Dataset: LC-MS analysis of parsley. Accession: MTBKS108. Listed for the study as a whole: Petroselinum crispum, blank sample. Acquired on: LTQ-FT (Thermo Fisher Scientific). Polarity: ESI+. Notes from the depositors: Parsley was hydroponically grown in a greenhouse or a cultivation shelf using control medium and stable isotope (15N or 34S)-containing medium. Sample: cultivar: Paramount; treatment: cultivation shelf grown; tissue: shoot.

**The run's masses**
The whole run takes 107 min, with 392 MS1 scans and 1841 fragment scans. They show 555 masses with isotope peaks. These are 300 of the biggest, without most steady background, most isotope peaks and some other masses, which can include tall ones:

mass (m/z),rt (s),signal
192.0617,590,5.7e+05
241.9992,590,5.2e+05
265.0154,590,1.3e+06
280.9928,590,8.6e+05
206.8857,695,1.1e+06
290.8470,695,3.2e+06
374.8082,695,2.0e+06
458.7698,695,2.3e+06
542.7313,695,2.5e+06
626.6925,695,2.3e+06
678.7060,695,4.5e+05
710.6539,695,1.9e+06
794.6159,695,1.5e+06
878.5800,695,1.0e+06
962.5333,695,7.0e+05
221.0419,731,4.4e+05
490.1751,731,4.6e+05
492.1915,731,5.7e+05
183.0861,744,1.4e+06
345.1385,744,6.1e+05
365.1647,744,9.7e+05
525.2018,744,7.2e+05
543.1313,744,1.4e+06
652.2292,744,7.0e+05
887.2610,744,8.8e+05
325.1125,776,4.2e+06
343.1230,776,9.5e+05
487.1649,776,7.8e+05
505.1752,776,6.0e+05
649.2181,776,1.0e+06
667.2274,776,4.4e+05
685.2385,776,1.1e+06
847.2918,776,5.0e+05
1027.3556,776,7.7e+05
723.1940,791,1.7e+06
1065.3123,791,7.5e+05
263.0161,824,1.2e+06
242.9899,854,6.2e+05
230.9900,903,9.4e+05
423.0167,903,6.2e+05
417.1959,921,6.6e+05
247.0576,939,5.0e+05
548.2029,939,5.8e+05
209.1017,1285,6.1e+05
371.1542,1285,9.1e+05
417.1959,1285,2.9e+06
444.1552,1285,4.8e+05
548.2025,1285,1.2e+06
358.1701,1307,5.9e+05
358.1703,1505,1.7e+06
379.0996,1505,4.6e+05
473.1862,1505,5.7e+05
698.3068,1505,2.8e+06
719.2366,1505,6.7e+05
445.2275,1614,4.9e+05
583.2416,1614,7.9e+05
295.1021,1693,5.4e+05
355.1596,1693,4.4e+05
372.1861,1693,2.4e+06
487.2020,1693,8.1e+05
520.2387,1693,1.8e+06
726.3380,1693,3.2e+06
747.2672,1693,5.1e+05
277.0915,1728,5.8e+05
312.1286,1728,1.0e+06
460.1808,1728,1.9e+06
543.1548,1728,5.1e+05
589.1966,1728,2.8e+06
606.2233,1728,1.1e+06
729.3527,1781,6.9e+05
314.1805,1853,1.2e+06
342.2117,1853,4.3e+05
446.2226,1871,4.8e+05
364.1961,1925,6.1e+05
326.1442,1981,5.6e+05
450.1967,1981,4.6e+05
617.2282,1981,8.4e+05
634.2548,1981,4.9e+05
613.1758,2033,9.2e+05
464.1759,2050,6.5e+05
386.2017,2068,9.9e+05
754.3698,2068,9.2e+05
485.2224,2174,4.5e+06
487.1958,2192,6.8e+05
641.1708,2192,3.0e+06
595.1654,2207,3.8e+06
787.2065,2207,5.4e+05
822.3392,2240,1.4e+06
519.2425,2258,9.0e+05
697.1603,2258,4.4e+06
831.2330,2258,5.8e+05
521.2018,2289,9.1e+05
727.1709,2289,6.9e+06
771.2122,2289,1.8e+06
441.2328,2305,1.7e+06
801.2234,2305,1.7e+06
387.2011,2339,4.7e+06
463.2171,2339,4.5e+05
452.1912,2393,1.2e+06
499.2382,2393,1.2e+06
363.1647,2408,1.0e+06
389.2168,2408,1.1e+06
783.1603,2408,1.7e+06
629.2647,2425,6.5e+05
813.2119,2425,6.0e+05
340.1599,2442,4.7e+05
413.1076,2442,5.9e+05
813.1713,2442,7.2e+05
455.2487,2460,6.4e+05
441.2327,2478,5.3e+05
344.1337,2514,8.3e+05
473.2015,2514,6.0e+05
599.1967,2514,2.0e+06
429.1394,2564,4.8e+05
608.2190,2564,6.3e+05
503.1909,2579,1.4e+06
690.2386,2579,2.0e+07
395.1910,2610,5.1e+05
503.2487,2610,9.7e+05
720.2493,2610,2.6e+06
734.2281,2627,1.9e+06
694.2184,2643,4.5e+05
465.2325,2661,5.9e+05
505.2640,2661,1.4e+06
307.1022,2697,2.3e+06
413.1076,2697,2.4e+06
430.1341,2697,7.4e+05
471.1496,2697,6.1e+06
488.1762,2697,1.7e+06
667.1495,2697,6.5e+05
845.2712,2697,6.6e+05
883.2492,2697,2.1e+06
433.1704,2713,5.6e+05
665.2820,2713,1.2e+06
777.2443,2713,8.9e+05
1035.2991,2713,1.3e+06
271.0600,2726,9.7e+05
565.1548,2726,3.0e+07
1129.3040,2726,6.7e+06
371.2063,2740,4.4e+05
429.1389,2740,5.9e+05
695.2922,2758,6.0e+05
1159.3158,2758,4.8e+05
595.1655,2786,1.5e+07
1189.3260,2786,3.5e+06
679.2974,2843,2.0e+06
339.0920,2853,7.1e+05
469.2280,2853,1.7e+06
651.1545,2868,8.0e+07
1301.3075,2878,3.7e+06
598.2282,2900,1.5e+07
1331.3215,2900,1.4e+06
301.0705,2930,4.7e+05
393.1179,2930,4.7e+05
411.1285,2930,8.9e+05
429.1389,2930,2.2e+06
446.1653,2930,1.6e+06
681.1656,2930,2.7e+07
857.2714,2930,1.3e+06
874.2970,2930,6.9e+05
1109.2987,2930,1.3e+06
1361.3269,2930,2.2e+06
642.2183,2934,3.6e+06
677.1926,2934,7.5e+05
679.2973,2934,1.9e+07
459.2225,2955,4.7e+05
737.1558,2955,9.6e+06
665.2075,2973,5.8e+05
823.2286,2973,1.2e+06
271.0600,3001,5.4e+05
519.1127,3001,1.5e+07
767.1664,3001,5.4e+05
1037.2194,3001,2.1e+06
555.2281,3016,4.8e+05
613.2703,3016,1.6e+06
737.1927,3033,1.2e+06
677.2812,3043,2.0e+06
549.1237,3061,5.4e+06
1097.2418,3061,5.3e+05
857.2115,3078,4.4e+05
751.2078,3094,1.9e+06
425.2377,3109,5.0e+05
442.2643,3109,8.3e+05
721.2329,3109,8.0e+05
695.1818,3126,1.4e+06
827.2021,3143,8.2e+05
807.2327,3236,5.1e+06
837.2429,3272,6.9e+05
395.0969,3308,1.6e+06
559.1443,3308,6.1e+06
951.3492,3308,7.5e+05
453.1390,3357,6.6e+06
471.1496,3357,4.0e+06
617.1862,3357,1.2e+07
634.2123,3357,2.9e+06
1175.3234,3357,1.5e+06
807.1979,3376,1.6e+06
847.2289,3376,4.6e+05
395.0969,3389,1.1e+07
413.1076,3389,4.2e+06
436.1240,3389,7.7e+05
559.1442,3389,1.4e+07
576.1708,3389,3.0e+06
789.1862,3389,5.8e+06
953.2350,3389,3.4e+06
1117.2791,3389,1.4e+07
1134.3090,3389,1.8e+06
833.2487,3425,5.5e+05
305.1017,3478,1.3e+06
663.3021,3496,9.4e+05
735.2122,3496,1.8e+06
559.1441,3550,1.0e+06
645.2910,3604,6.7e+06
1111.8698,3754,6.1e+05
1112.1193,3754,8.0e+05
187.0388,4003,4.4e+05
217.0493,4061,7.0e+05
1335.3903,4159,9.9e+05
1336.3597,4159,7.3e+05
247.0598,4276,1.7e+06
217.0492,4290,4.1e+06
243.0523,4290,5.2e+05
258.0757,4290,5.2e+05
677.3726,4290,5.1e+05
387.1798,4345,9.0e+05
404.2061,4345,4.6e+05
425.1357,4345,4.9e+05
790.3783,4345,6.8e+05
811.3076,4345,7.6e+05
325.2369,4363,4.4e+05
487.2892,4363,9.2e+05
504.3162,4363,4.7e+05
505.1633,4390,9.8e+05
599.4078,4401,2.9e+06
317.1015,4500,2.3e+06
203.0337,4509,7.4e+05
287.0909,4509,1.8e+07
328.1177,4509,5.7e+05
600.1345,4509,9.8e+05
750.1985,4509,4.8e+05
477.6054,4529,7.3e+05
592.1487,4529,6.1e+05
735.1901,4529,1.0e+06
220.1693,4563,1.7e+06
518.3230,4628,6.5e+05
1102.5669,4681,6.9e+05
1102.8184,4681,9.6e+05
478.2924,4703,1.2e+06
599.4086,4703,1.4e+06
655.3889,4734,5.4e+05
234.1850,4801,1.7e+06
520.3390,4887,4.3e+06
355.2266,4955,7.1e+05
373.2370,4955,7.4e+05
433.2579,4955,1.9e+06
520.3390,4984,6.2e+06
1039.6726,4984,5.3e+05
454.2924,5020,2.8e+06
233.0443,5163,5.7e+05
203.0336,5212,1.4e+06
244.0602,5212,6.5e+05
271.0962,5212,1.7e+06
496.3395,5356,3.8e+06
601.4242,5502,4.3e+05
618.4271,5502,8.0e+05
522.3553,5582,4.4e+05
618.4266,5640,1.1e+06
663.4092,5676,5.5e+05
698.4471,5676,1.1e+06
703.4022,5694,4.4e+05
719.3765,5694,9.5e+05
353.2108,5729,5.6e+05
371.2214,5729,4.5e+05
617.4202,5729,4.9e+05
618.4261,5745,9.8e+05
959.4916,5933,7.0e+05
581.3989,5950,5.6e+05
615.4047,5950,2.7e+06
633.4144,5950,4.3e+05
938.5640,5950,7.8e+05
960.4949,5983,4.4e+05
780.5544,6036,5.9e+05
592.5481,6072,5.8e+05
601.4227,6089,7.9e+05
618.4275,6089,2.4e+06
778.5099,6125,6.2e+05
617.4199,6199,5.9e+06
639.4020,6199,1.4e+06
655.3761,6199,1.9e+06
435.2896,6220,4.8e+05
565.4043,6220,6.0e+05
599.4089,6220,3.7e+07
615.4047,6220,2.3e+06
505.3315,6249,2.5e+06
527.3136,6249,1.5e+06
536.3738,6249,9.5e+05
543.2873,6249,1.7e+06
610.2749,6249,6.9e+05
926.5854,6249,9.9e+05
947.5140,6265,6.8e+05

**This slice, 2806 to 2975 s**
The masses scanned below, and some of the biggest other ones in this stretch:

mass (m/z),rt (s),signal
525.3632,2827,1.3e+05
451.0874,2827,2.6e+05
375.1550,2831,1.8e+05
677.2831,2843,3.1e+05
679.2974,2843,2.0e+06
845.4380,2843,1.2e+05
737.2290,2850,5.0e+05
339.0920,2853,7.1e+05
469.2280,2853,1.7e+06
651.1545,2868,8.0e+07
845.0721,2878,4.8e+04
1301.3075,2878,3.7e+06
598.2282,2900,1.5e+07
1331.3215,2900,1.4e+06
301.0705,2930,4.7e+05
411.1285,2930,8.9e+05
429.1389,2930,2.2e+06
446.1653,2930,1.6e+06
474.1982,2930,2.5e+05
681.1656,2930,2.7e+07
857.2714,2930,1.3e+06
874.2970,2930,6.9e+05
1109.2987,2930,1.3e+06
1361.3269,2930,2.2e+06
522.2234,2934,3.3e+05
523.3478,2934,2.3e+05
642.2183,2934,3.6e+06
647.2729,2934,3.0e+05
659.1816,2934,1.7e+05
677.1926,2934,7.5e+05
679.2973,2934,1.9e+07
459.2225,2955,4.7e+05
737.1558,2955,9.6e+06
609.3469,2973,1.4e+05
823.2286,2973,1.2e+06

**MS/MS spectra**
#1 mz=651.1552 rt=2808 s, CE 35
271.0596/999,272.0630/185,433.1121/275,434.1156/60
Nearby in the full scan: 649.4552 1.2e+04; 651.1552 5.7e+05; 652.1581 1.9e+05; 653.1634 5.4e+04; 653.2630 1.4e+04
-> Fragments: 433.1121 C21H21O10+, 271.0596 C15H11O5+. Ion formula probably C29H31O17+.
Structure candidates, most likely first: 20% Apigenin 7-O-(6''-malonyl-apiosyl-glucoside), O=C(O)CC(=O)OCC1OC(OCC2OC(Oc3cc(O)c4c(=O)cc(-c5ccc(O)cc5)oc4c3)C(O)C(O)C2O)C(O)C1O as [M+H]+ | 4% O=C(O)CC(=O)OCC1OC(Oc2cc3c(O)cc(O)cc3[o+]c2-c2ccc(O)cc2)C(OC2OCC(O)C(O)C2O)C(O)C1O as [M]+ | 3% Malonylapiin, O=C(O)CC(=O)OCC1OC(Oc2cc(O)c3c(=O)cc(-c4ccc(O)cc4)oc3c2)C(OC2OCC(O)(CO)C2O)C(O)C1O as [M+H]+ | 73% other

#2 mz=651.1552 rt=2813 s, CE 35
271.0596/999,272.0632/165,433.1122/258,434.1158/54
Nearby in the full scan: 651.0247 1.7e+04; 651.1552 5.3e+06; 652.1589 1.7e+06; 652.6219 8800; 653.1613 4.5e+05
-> Ion formula probably C29H31O17+. Likely class: Flavonoids.
Structure candidates, most likely first: 20% Apigenin 7-O-(6''-malonyl-apiosyl-glucoside), O=C(O)CC(=O)OCC1OC(OCC2OC(Oc3cc(O)c4c(=O)cc(-c5ccc(O)cc5)oc4c3)C(O)C(O)C2O)C(O)C1O as [M+H]+ | 5% O=C(O)CC(=O)OCC1OC(Oc2cc3c(O)cc(O)cc3[o+]c2-c2ccc(O)cc2)C(OC2OCC(O)C(O)C2O)C(O)C1O as [M]+ | 4% Malonylapiin, O=C(O)CC(=O)OCC1OC(Oc2cc(O)c3c(=O)cc(-c4ccc(O)cc4)oc3c2)C(OC2OCC(O)(CO)C2O)C(O)C1O as [M+H]+ | 71% other

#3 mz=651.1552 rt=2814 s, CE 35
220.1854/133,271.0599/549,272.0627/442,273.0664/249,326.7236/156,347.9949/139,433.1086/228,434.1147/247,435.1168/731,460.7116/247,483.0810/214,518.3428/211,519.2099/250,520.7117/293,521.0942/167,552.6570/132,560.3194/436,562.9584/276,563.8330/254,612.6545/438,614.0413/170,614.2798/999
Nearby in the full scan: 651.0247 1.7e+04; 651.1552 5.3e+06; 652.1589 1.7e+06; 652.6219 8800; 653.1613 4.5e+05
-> Ion formula probably C29H31O17+. A better scan would help confirm this. Much of the strong signal is not assigned to this ion.

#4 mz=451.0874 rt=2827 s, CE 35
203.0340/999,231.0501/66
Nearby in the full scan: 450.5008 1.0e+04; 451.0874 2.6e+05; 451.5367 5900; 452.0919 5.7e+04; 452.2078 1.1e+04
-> Peaks explained: 231.0501 C9H11O7+, 203.0340 C11H7O4+. The ion is C20H19O12+. Likely class: Coumarins and derivatives.

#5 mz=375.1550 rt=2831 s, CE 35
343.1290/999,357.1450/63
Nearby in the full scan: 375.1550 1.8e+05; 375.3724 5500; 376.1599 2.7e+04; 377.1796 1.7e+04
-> Peaks explained: 357.1450 C19H21N2O5+, 343.1290 C18H19N2O5+. Ion C19H23N2O6+; neutral C19H22N2O6, RDBE 10; structure open.

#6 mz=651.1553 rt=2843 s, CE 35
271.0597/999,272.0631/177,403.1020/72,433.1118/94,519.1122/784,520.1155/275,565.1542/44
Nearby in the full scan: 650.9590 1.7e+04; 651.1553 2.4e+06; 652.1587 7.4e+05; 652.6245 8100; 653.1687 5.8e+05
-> Neutral losses: C5H8O4 to 519.1122. C29H31O17+; most likely C29H30O17 as [M+H]+. No structure assigned.

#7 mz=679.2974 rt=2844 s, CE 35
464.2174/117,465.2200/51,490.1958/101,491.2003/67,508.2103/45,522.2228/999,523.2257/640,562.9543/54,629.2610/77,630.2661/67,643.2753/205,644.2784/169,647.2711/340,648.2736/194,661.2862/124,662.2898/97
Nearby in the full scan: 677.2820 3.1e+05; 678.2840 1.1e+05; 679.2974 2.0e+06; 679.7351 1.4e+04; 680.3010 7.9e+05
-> Neutral losses: H2O to 661.2862, CH4O to 647.2711, 2 H2O to 643.2753. Ion formula probably C35H43N4O10+. The call may need more than this one scan.

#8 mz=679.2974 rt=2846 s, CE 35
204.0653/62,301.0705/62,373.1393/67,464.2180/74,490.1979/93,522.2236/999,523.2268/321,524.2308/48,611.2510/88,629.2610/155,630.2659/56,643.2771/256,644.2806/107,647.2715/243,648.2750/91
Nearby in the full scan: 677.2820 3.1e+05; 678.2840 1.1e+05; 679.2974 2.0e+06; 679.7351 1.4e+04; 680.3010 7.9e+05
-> Neutral losses: CH4O to 647.2715, 2 H2O to 643.2771. Formula: undetermined. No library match.

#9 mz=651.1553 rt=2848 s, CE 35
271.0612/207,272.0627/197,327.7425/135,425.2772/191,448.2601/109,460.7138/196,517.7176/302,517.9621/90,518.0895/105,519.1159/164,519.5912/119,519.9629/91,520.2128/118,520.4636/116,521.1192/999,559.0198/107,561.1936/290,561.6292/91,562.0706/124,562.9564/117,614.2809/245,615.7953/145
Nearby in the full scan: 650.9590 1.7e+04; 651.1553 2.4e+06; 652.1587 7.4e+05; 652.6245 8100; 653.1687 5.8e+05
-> Ion formula probably C29H31O17+. Much of the strong signal is not assigned to this ion.

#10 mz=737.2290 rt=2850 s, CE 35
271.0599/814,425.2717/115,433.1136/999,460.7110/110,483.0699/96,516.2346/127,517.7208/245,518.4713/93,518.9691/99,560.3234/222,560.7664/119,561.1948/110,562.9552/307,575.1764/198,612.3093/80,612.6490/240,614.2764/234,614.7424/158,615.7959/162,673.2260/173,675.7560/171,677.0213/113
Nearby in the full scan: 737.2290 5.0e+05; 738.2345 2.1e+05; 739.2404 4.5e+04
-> Neutral losses: C6H10O5 to 575.1764. Ion formula probably C34H41O18+.

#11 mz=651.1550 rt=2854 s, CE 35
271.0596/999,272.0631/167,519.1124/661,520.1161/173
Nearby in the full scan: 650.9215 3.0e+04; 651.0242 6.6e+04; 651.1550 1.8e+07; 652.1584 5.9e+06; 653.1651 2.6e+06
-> Neutral losses: C5H8O4 to 519.1124. Assigned ions: 519.1124 C24H23O13+, 271.0596 C15H11O5+. C29H31O17+; most likely C29H30O17 as [M+H]+. No structure assigned.

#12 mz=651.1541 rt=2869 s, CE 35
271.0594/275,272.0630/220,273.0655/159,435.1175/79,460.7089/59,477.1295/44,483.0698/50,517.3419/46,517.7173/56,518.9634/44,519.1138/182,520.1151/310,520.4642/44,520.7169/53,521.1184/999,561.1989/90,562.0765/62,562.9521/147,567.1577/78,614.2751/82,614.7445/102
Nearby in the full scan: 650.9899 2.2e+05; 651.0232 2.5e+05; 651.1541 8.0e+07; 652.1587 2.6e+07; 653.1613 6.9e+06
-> Neutral losses: C5H8O4 to 519.1138. The ion is C29H31O17+. A better scan would help confirm this.

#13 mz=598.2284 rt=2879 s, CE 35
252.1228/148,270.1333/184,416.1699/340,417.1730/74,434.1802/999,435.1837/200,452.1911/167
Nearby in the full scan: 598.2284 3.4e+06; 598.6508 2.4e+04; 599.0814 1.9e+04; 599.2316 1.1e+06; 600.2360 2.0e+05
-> Assigned product ions: 434.1802 C22H28NO8+, 416.1699 C22H26NO7+, 270.1333 C13H20NO5+. Ion formula probably C31H36NO11+.

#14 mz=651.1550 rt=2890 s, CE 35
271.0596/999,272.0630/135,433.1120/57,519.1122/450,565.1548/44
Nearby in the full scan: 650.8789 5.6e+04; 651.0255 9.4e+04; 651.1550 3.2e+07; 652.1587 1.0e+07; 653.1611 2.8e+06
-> C29H31O17+; most likely C29H30O17 as [M+H]+. No structure assigned.

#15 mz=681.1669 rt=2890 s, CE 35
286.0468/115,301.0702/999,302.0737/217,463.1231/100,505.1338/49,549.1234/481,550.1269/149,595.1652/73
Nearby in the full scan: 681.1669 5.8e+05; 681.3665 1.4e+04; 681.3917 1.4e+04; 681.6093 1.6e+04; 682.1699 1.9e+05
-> Neutral losses: C5H8O4 to 549.1234. C30H33O18+; most likely C30H32O18 as [M+H]+. No structure assigned.

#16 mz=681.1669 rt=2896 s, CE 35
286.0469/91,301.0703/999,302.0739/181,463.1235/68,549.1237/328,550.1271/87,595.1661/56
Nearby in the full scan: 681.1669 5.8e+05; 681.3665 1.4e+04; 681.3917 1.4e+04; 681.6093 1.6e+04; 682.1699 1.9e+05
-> Neutral losses: C5H8O4 to 549.1237. C30H33O18+; most likely C30H32O18 as [M+H]+. No structure assigned.

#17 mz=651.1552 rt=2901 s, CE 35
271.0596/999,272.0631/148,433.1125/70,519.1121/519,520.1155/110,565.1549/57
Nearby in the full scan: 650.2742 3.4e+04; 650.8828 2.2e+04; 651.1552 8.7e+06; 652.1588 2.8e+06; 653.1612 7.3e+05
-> Neutral losses: C5H8O4 to 519.1121. C29H31O17+; most likely C29H30O17 as [M+H]+. No structure assigned.

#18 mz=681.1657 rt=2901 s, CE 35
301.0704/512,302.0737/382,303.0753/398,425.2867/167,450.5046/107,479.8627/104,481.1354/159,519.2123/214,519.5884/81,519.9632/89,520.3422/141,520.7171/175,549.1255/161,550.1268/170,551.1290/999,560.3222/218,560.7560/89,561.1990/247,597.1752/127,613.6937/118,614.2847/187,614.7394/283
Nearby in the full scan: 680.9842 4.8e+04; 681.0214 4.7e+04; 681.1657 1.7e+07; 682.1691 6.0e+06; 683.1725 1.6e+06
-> Neutral losses: C5H8O4 to 549.1255. Fragment formulas: 549.1255 C25H25O14+, 481.1354 C22H25O12+, 301.0704 C16H13O6+. Ion formula probably C30H33O18+.

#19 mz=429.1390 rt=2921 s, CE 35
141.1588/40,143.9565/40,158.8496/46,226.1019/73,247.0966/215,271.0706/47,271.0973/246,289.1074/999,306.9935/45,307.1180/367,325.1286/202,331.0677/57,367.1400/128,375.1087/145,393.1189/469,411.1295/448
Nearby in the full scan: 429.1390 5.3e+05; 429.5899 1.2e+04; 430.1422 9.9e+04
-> Ion formula probably C19H25O11+.

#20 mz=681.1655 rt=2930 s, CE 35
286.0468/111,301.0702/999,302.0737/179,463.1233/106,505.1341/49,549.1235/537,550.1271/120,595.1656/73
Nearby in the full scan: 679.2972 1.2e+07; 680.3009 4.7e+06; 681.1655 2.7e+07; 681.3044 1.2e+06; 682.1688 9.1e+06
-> Neutral losses: C5H8O4 to 549.1235. C30H33O18+; most likely C30H32O18 as [M+H]+. No structure assigned.

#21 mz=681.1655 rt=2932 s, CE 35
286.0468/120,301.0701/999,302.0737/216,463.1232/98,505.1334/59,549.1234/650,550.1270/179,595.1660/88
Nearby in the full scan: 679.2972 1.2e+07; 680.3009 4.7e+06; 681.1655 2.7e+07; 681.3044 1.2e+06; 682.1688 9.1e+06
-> Neutral losses: C5H8O4 to 549.1234. Fragments: 549.1234 C25H25O14+, 463.1232 C22H23O11+, 301.0701 C16H13O6+. C30H33O18+; most likely C30H32O18 as [M+H]+. No structure assigned.

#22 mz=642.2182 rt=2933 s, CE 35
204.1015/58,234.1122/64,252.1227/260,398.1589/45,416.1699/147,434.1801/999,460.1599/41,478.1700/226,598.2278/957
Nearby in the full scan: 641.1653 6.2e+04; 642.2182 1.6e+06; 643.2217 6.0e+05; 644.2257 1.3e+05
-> Neutral losses: CO2 to 598.2278. Candidate ion formulas, none certain: C32H36NO13+ 0.54. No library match.

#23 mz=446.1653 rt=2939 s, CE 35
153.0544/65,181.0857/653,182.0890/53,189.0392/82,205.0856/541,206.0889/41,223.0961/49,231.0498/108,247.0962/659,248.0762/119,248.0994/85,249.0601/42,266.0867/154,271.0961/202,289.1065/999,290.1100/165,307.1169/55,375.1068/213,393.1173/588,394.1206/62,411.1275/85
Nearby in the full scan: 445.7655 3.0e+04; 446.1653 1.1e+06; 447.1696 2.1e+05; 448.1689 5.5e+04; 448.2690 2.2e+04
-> This mass peaks at the same time as that of scan 19, and together they fit one molecule, C19H24O11, as [M+H]+ there and [M+NH4]+ here. That would make the ion C19H28NO11+.

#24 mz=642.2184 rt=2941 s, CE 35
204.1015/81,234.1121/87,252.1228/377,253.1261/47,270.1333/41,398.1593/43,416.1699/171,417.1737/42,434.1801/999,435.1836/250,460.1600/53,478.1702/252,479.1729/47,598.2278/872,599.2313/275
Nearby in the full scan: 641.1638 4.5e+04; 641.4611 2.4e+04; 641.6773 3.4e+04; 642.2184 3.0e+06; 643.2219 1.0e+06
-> Neutral losses: CO2 to 598.2278. Candidate ion formulas, none certain: C32H36NO13+ 0.50; C33H40NO8S2+ 0.46. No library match.

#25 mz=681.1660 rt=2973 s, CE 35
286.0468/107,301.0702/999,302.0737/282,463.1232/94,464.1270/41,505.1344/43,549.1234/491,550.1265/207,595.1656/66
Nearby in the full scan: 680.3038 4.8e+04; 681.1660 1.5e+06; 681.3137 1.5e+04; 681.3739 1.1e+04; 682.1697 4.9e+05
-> Neutral losses: C5H8O4 to 549.1234. C30H33O18+; most likely C30H32O18 as [M+H]+. No structure assigned.

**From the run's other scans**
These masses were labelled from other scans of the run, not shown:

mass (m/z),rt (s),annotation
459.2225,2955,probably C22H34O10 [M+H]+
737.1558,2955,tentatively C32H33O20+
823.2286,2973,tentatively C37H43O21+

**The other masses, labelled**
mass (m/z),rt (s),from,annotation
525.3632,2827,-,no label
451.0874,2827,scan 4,C20H19O12+
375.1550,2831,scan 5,C19H23N2O6+
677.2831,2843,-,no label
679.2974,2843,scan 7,tentatively C35H43N4O10+
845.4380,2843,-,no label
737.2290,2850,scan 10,tentatively C34H41O18+
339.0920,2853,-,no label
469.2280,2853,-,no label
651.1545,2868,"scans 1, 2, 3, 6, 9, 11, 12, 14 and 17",probably C29H30O17 [M+H]+
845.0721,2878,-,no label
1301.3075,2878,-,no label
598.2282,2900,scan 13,tentatively C31H36NO11+
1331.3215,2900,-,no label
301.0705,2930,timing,probably an in-source fragment of the molecule that gives 681.1656 (C30H32O18)
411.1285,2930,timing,probably [M+H-H2O]+ of the molecule that gives 446.1653 (C19H24O11)
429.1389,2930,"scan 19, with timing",probably [M+H]+ of the molecule that gives 446.1653 (C19H24O11)
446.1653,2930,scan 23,probably C19H24O11 [M+NH4]+
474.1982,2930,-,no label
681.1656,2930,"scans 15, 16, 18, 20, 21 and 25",probably C30H32O18 [M+H]+
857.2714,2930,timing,probably [2M+H]+ of the molecule that gives 446.1653 (C19H24O11)
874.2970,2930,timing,probably [2M+NH4]+ of the molecule that gives 446.1653 (C19H24O11)
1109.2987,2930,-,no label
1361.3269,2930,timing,probably [2M+H]+ of the molecule that gives 681.1656 (C30H32O18)
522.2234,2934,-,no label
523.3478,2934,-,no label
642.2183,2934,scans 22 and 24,no label
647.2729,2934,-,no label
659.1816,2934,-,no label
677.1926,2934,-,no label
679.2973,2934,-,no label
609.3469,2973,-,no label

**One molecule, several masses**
- At 2930 s, 3 masses probably come from one molecule, C30H32O18: 681.1656 [M+H]+, 1361.3269 [2M+H]+ and 301.0705 fragment.
- At 2930 s, 5 masses probably come from one molecule, C19H24O11: 446.1653 [M+NH4]+, 429.1389 [M+H]+, 411.1285 [M+H-H2O]+, 857.2714 [2M+H]+ and 874.2970 [2M+NH4]+.